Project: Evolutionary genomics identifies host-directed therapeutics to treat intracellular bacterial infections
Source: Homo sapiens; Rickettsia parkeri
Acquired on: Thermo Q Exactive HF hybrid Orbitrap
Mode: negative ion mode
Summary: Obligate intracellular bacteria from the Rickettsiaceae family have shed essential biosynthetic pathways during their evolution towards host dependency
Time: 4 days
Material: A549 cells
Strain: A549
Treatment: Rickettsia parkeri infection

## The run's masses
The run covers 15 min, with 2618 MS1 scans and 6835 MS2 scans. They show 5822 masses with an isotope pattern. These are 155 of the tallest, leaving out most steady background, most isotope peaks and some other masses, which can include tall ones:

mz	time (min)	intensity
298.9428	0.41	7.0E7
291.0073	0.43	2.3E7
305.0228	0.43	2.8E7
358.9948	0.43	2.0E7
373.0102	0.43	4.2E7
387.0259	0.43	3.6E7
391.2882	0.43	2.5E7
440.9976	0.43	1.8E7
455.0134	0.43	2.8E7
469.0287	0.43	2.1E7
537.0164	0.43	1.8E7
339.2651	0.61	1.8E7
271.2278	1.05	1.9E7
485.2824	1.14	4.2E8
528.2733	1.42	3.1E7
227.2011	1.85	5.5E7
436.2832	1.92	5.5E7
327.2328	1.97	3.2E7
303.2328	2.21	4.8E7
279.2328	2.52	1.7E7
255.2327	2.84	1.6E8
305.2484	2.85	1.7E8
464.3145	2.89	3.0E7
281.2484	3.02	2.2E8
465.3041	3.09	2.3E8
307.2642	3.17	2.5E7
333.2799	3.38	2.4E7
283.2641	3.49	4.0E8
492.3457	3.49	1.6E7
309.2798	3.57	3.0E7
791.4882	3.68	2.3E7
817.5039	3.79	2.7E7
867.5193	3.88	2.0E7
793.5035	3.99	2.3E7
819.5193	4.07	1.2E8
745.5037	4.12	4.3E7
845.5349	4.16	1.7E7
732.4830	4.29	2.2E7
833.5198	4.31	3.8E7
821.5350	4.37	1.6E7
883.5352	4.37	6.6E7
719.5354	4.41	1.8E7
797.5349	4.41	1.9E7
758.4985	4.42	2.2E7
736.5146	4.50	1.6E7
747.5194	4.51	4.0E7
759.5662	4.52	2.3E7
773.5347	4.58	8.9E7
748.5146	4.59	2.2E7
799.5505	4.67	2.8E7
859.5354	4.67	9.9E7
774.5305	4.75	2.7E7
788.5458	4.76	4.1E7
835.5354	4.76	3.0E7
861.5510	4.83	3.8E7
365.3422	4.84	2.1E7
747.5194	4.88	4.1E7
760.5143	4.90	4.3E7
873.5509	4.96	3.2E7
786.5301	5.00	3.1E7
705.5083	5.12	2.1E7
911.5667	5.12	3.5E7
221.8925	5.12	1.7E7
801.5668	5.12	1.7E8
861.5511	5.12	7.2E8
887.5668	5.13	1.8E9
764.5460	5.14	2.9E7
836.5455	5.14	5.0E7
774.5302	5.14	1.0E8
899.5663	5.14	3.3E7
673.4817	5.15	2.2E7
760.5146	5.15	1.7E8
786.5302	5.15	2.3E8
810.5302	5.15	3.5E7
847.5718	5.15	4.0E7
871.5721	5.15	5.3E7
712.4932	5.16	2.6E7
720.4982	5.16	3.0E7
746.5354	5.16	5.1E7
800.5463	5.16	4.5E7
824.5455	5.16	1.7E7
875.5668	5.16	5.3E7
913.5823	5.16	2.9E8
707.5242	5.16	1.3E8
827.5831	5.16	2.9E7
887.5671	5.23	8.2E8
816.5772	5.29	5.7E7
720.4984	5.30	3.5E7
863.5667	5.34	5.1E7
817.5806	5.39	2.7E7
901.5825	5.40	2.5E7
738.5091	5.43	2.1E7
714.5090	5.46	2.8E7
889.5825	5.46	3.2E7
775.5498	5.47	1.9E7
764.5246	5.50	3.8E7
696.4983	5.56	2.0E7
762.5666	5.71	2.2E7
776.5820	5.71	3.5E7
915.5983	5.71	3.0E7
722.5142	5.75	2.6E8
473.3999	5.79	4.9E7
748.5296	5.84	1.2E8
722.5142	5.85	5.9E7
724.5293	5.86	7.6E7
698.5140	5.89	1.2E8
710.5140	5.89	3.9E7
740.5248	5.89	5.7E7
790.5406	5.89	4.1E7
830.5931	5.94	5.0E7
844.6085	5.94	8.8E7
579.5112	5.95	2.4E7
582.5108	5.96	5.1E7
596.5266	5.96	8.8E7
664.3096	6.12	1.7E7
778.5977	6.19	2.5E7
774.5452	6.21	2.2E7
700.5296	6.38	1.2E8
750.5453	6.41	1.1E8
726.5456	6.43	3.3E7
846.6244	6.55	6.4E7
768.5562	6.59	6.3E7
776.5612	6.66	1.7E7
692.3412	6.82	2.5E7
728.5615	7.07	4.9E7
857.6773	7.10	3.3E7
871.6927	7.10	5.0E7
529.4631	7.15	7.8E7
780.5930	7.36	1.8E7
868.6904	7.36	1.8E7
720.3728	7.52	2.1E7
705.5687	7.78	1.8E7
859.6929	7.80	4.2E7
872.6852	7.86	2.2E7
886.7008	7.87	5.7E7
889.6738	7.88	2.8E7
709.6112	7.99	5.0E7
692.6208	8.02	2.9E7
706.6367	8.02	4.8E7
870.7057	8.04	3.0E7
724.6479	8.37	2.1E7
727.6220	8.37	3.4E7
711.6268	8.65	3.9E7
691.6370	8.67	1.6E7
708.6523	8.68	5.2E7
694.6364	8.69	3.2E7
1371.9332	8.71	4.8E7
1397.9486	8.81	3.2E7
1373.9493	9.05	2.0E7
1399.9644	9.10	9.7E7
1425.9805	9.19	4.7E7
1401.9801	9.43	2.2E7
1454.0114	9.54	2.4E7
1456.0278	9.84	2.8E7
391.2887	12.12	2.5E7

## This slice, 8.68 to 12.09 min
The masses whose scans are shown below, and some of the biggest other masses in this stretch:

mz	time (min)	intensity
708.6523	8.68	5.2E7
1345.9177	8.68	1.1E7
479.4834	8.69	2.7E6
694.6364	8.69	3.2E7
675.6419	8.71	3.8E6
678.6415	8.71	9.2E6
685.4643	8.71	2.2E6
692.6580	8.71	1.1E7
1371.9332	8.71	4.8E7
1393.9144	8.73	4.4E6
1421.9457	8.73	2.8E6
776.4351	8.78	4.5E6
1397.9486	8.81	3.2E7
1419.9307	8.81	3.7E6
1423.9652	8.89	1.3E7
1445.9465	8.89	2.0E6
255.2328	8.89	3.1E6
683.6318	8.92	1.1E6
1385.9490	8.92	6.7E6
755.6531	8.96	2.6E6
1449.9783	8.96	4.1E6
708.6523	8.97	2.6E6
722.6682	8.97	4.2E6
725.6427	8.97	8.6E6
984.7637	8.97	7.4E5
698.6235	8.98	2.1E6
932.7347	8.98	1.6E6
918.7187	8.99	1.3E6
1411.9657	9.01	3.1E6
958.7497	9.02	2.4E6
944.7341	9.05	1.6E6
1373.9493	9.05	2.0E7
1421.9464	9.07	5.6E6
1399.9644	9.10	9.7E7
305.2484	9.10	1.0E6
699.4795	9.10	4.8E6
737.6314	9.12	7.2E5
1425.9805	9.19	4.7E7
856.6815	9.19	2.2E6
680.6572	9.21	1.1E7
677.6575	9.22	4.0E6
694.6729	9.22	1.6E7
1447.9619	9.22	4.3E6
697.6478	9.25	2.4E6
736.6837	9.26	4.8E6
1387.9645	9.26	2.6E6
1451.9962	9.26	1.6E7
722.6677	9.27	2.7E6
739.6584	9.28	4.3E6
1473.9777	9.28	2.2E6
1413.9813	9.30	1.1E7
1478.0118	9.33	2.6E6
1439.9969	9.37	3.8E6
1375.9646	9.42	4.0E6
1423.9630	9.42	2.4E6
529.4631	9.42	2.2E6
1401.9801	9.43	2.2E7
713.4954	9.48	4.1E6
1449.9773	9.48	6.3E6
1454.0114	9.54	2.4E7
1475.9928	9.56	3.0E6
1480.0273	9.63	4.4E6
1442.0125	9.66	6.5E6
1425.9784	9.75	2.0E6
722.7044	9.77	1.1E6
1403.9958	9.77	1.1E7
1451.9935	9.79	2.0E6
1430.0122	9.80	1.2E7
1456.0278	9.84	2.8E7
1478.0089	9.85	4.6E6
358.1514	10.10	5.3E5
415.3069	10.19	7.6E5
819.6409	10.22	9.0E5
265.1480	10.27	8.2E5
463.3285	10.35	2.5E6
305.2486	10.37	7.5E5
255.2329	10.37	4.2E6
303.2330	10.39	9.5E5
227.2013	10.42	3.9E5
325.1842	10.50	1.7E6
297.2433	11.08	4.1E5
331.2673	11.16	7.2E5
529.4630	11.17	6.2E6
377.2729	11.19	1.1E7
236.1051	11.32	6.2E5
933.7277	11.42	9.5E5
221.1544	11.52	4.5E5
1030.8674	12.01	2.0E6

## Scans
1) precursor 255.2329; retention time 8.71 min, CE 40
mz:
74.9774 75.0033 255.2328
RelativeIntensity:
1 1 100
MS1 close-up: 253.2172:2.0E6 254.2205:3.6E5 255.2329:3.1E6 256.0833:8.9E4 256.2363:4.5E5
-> Best ion formula, uncertain: C16H31O2-. A better scan would help confirm this.

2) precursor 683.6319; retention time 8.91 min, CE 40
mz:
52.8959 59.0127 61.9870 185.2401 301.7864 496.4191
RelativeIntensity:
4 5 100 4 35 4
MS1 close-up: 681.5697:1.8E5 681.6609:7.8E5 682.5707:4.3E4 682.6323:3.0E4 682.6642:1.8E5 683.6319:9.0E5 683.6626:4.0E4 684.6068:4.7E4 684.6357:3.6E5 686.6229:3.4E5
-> Reads as inorganic or metal-containing ion. Estimated probability 0.65.

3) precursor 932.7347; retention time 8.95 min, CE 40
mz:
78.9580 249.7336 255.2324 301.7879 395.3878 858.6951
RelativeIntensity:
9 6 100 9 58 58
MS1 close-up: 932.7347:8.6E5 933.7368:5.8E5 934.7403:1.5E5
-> Fragments are those of a phosphatidylcholine. Mass fits PC 16:0_26:0, C50H100NO8P, as [M+CH3COO]-.
Annotated peaks:
  858.6951 C49H97NO8P- loss of C3H6O2
  395.3878 C26H51O2-
  255.2324 C16H31O2-
  78.9580 O3P-

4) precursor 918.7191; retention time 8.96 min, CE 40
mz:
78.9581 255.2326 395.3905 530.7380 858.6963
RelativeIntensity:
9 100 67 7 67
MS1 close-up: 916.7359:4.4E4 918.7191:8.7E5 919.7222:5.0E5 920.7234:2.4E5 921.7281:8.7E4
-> Elutes with scan 3, and together they fit one molecule, C50H100NO8P, as [M+CH3COO]- there and [M+HCOO]- here. [M+HCOO]- of PC 16:0_26:0, C50H100NO8P (rule-based lipid annotation). Branching and the place of the chain on the backbone are not determined.
Annotated peaks:
  858.6963 C49H97NO8P- loss of C2H4O2
  255.2326 C16H31O2-
  78.9581 O3P-

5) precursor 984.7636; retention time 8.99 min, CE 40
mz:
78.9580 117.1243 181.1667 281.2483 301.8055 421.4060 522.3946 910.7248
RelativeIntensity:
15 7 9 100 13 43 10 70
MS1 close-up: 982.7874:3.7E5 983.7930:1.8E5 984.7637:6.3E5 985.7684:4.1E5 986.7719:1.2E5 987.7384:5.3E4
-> Tentatively the lipid PC 46:2 (C54H104NO8P, [M+CH3COO]-). Estimated probability 0.97.
Annotated peaks:
  910.7248 C53H101NO8P- loss of C3H6O2
  281.2483 C18H33O2-
  78.9580 O3P-

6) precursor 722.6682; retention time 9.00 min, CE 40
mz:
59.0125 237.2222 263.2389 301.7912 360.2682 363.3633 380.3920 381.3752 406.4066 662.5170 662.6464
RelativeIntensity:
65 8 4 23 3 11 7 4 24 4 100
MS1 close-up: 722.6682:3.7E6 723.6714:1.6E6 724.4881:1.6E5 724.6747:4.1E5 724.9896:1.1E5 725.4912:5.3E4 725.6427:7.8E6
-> Ion formula C45H88NO5-; adduct and structure open.

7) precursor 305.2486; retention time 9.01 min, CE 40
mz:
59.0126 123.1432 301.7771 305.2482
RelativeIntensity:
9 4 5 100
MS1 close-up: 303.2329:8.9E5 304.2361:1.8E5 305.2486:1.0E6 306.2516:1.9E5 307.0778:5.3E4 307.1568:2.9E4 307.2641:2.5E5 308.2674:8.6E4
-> Best ion formula, uncertain: C20H33O2-. A better scan would help confirm this.

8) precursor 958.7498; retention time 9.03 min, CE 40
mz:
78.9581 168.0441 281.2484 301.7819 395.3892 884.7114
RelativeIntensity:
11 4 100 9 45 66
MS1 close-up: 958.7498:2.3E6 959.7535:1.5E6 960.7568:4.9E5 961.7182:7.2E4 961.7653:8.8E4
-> Lipid: PC 18:1_26:0 (C52H102NO8P, [M+CH3COO]-).
Annotated peaks:
  884.7114 C51H99NO8P- loss of C3H6O2
  395.3892 C26H51O2-
  281.2484 C18H33O2-
  78.9581 O3P-

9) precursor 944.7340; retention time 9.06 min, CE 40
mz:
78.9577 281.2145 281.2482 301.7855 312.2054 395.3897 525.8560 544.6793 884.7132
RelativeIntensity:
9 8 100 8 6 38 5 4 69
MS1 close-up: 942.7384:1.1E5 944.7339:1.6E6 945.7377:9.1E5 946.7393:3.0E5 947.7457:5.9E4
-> Elutes with scan 8, and together they fit one molecule, C52H102NO8P, as [M+CH3COO]- there and [M+HCOO]- here. Lipid: PC 18:1_26:0 (C52H102NO8P, [M+HCOO]-).
Annotated peaks:
  395.3897 C26H51O2-
  281.2482 C18H33O2-

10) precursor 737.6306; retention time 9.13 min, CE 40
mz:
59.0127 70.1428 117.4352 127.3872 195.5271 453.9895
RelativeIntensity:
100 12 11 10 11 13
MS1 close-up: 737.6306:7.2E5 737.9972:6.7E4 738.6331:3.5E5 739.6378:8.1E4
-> Best ion formula, uncertain: C45H85O7-. A better scan would help confirm this.

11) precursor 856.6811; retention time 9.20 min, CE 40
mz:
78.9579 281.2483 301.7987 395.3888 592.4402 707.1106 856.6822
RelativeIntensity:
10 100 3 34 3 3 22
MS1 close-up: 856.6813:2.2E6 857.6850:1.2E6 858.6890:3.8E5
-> Lipid: PE 18:1_26:0 (C49H96NO8P, [M-H]-).
Annotated peaks:
  856.6822 C49H95NO8P- (precursor)
  395.3888 C26H51O2-
  281.2483 C18H33O2-

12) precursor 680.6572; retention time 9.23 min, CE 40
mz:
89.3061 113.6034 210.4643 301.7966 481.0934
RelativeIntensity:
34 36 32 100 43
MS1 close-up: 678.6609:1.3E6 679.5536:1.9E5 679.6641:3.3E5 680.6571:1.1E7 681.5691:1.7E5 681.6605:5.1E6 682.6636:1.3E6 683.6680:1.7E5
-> Best ion formula, uncertain: C43H86NO4-. A better scan would help confirm this. Much of the strong signal is not assigned to this ion.

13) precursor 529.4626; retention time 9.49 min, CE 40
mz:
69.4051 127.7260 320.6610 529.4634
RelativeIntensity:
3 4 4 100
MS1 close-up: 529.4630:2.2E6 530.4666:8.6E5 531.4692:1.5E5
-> Best ion formula, uncertain: C35H61O3-. A better scan would help confirm this.

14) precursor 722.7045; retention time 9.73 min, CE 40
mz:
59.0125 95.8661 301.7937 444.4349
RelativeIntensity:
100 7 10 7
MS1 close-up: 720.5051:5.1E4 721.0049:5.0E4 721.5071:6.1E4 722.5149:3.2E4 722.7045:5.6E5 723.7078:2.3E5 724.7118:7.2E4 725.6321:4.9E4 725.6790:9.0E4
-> Best ion formula, uncertain: C46H92NO4-.

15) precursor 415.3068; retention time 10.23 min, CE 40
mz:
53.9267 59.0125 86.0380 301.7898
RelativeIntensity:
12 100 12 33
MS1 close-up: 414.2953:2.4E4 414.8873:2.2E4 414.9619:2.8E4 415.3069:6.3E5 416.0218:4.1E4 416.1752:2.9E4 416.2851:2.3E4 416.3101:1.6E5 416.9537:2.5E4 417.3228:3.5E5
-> Best ion formula, uncertain: C23H43O6-.

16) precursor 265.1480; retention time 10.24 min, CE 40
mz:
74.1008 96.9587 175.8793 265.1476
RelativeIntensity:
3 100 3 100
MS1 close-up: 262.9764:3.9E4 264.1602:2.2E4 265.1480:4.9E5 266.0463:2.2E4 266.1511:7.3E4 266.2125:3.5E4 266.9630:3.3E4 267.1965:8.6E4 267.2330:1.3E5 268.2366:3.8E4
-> Best ion formula, uncertain: C12H25O4S-.

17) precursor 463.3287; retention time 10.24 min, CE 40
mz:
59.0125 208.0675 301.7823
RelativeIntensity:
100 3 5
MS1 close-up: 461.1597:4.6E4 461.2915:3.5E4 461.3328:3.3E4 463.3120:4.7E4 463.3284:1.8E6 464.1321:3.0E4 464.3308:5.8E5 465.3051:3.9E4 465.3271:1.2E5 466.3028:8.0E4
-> Best ion formula, uncertain: C24H47O8-. A better scan would help confirm this.

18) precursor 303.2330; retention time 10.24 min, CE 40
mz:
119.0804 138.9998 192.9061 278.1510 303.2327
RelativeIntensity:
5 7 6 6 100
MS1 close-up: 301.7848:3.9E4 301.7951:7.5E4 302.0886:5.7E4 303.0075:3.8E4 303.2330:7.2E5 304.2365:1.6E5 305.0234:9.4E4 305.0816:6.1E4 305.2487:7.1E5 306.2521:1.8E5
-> Best ion formula, uncertain: C20H31O2-. A better scan would help confirm this.

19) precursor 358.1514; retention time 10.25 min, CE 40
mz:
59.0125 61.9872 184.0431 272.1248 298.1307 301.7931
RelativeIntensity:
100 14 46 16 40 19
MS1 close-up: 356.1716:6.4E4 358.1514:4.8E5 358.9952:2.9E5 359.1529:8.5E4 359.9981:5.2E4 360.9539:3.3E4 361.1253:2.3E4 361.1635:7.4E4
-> Reads as metal adduct ion. Estimated probability 0.59.

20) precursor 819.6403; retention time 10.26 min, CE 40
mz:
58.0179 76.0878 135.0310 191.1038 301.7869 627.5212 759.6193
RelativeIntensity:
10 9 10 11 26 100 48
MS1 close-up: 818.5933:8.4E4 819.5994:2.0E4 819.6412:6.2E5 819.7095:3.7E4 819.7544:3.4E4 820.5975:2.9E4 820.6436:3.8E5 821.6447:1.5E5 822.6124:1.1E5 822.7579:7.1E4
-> No annotation.

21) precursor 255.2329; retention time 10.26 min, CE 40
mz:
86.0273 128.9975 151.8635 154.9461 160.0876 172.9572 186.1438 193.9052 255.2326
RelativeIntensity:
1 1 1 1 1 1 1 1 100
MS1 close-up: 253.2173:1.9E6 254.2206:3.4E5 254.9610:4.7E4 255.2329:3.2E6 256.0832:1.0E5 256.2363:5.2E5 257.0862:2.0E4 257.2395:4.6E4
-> Best ion formula, uncertain: C16H31O2-. A better scan would help confirm this.

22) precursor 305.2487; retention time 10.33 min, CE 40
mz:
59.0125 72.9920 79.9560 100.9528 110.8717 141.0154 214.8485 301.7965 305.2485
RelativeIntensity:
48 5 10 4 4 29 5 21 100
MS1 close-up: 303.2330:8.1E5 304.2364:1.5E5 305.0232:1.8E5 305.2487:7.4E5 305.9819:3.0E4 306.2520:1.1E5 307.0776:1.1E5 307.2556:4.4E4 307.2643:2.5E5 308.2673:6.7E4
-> Best ion formula, uncertain: C20H33O2-. A better scan would help confirm this.

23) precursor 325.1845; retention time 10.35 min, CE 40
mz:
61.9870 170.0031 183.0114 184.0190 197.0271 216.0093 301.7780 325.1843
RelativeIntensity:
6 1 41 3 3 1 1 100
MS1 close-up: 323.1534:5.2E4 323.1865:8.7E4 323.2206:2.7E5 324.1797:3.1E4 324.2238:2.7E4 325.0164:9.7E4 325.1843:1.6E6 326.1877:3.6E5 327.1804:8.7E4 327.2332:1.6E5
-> Ion formula C18H29O3S-; adduct and structure open. Estimated probability 1.00. Likely class: Benzene and substituted derivatives.
Annotated peaks:
  325.1843 C18H29O3S- (precursor)
  197.0271 C9H9O3S-
  183.0114 C8H7O3S-

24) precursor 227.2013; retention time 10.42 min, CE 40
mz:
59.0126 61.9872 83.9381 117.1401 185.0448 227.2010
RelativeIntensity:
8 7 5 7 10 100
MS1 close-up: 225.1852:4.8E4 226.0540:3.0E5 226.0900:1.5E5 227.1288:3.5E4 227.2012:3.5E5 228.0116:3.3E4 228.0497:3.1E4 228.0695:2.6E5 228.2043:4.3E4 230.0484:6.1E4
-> Best ion formula, uncertain: C14H27O2-. A better scan would help confirm this.

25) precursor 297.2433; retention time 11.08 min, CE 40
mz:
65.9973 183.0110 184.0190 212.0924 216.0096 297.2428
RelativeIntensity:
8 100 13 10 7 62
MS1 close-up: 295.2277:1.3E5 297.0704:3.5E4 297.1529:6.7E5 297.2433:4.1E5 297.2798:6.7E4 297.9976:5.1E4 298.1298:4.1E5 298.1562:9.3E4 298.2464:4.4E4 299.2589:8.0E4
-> Ion formula C18H33O3-; adduct and structure open. A better scan would help confirm this. The spectrum may be mixed.

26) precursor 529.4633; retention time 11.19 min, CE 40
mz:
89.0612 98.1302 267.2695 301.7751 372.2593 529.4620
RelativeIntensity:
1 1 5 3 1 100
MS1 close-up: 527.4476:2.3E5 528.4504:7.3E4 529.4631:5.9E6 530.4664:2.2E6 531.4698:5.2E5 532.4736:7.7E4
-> Ion formula C35H61O3-; adduct and structure open. Estimated probability 0.93.
Annotated peaks:
  529.4620 C35H61O3- (precursor)
  267.2695 C18H35O-

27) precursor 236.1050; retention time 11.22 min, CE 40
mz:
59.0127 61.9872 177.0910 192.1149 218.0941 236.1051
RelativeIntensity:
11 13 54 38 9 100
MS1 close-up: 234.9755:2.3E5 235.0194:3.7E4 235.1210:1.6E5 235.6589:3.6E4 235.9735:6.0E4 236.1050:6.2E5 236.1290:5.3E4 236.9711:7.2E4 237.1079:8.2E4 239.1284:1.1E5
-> Losses from the precursor: H2O to 218.0941, CO2 to 192.1149.

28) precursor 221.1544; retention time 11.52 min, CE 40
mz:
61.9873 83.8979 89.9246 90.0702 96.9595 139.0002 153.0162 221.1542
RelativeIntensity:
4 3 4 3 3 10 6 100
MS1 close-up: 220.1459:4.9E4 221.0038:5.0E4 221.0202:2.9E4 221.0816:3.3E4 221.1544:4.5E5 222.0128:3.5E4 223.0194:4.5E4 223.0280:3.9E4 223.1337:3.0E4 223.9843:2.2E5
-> Best ion formula, uncertain: C14H21O2-. May be an in-source fragment.

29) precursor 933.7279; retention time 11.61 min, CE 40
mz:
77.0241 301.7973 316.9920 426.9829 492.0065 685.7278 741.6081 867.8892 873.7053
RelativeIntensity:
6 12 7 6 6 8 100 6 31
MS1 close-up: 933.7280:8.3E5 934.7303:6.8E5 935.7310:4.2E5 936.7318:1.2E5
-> Losses from the precursor: C2H4O2 to 873.7053.

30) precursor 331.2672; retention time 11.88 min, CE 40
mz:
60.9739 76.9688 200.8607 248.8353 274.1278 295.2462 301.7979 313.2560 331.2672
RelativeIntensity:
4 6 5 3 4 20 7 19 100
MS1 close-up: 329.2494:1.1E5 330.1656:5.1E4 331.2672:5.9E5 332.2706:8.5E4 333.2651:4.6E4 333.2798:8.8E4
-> Best ion formula, uncertain: C19H39O2S-. A better scan would help confirm this. Estimated probability 0.71.
Annotated peaks:
  331.2672 C19H39O2S- (precursor)
  313.2560 C19H37OS- loss of H2O
  295.2462 C19H35S- loss of 2 H2O

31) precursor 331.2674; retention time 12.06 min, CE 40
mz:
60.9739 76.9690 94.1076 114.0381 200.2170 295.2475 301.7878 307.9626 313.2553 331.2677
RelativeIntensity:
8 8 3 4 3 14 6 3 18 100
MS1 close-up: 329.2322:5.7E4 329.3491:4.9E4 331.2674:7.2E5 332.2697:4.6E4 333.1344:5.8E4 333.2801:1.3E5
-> Best ion formula, uncertain: C19H39O2S-. A better scan would help confirm this.

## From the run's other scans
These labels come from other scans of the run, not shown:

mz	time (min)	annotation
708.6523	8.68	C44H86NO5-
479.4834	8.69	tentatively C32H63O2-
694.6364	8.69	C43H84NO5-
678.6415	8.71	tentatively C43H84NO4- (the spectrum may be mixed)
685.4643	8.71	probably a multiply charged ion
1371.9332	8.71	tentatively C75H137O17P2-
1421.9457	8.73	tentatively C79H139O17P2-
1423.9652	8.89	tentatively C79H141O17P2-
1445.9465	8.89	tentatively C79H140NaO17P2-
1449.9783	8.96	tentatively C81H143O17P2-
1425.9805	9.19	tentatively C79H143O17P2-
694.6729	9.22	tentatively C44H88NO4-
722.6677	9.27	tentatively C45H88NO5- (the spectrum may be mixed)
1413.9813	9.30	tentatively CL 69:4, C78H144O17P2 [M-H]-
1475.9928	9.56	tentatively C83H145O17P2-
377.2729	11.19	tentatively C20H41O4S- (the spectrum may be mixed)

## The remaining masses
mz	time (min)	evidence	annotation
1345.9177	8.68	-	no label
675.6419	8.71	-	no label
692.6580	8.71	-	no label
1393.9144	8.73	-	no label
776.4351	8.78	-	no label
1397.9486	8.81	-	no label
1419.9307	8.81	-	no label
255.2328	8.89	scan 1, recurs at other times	tentatively C16H31O2- (perhaps background, or a peak's tail)
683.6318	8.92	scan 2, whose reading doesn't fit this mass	no label
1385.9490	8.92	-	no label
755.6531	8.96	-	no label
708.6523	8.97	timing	probably [M+HCOO]- of the molecule that gives 722.6682 (C43H85NO3)
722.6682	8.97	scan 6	probably C45H88NO5-, which with 708.6523, 698.6235 and 725.6427 fits [M+CH3COO]- of C43H85NO3
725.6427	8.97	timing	probably [M+NO3]- of the molecule that gives 722.6682 (C43H85NO3)
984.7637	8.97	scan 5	tentatively PC 46:2, C54H104NO8P [M+CH3COO]-
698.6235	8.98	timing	probably [M+Cl]- of the molecule that gives 722.6682 (C43H85NO3)
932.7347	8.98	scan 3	PC 16:0_26:0, C50H100NO8P [M+CH3COO]-
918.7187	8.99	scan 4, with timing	probably [M+HCOO]- of the molecule that gives 932.7347 (PC 16:0_26:0)
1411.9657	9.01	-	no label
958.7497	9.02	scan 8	PC 18:1_26:0, C52H102NO8P [M+CH3COO]-
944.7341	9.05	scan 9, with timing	probably [M+HCOO]- of the molecule that gives 958.7497 (PC 18:1_26:0)
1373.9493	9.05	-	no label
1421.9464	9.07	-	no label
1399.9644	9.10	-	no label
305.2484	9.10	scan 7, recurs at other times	tentatively C20H33O2- (perhaps background, or a peak's tail)
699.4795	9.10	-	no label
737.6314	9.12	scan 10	tentatively C45H85O7-
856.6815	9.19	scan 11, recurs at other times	PE 18:1_26:0, C49H96NO8P [M-H]- (perhaps background, or a peak's tail)
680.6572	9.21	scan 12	tentatively C43H86NO4- (the spectrum may be mixed)
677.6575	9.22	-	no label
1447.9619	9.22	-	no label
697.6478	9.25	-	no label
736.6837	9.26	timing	probably [M+CH3COO]- of the molecule that gives 722.6677 (tentatively C44H87NO3)
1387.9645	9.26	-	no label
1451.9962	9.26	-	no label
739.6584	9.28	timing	probably [M+NO3]- of the molecule that gives 722.6677 (tentatively C44H87NO3)
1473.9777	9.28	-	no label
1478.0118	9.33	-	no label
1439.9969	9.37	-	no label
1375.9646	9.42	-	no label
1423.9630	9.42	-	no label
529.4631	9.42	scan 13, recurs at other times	tentatively C35H61O3- (perhaps background, or a peak's tail)
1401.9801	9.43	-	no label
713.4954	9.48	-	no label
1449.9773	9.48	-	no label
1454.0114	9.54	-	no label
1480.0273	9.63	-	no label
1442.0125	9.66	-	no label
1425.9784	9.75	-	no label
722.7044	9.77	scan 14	tentatively C46H92NO4-
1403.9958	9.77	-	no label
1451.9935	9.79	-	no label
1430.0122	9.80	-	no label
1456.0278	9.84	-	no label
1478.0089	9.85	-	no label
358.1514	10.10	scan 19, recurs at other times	probably a metal adduct ion (perhaps background, or a peak's tail)
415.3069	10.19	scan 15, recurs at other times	tentatively C23H43O6- (perhaps background, or a peak's tail)
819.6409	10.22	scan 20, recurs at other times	no label (perhaps background, or a peak's tail)
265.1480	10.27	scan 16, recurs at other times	tentatively C12H25O4S- (perhaps background, or a peak's tail)
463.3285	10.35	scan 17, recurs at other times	tentatively C24H47O8- (perhaps background, or a peak's tail)
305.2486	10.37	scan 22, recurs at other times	tentatively C20H33O2- (perhaps background, or a peak's tail)
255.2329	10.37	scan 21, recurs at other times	tentatively C16H31O2- (perhaps background, or a peak's tail)
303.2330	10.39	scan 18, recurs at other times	tentatively C20H31O2- (perhaps background, or a peak's tail)
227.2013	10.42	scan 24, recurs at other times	tentatively C14H27O2- (perhaps background, or a peak's tail)
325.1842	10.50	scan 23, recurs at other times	C18H29O3S- (perhaps background, or a peak's tail)
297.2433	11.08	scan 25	probably C18H33O3- (the spectrum may be mixed)
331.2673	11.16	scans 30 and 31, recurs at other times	tentatively C19H39O2S- (perhaps background, or a peak's tail)
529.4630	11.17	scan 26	C35H61O3-
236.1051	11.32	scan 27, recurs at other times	no label (perhaps background, or a peak's tail)
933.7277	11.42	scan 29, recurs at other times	no label (perhaps background, or a peak's tail)
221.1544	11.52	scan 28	tentatively C14H21O2-
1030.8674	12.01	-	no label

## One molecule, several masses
- At 8.97 min, 4 masses probably come from one molecule, C43H85NO3: 722.6682 [M+CH3COO]-, 708.6523 [M+HCOO]-, 698.6235 [M+Cl]- and 725.6427 [M+NO3]-.
- At 8.98 min, 2 masses probably come from one molecule, PC 16:0_26:0 (C50H100NO8P): 932.7347 [M+CH3COO]- and 918.7187 [M+HCOO]-.
- At 9.02 min, 2 masses probably come from one molecule, PC 18:1_26:0 (C52H102NO8P): 958.7497 [M+CH3COO]- and 944.7341 [M+HCOO]-.
- At 9.27 min, 3 masses probably come from one molecule, C44H87NO3: 722.6677 [M+HCOO]-, 736.6837 [M+CH3COO]- and 739.6584 [M+NO3]-.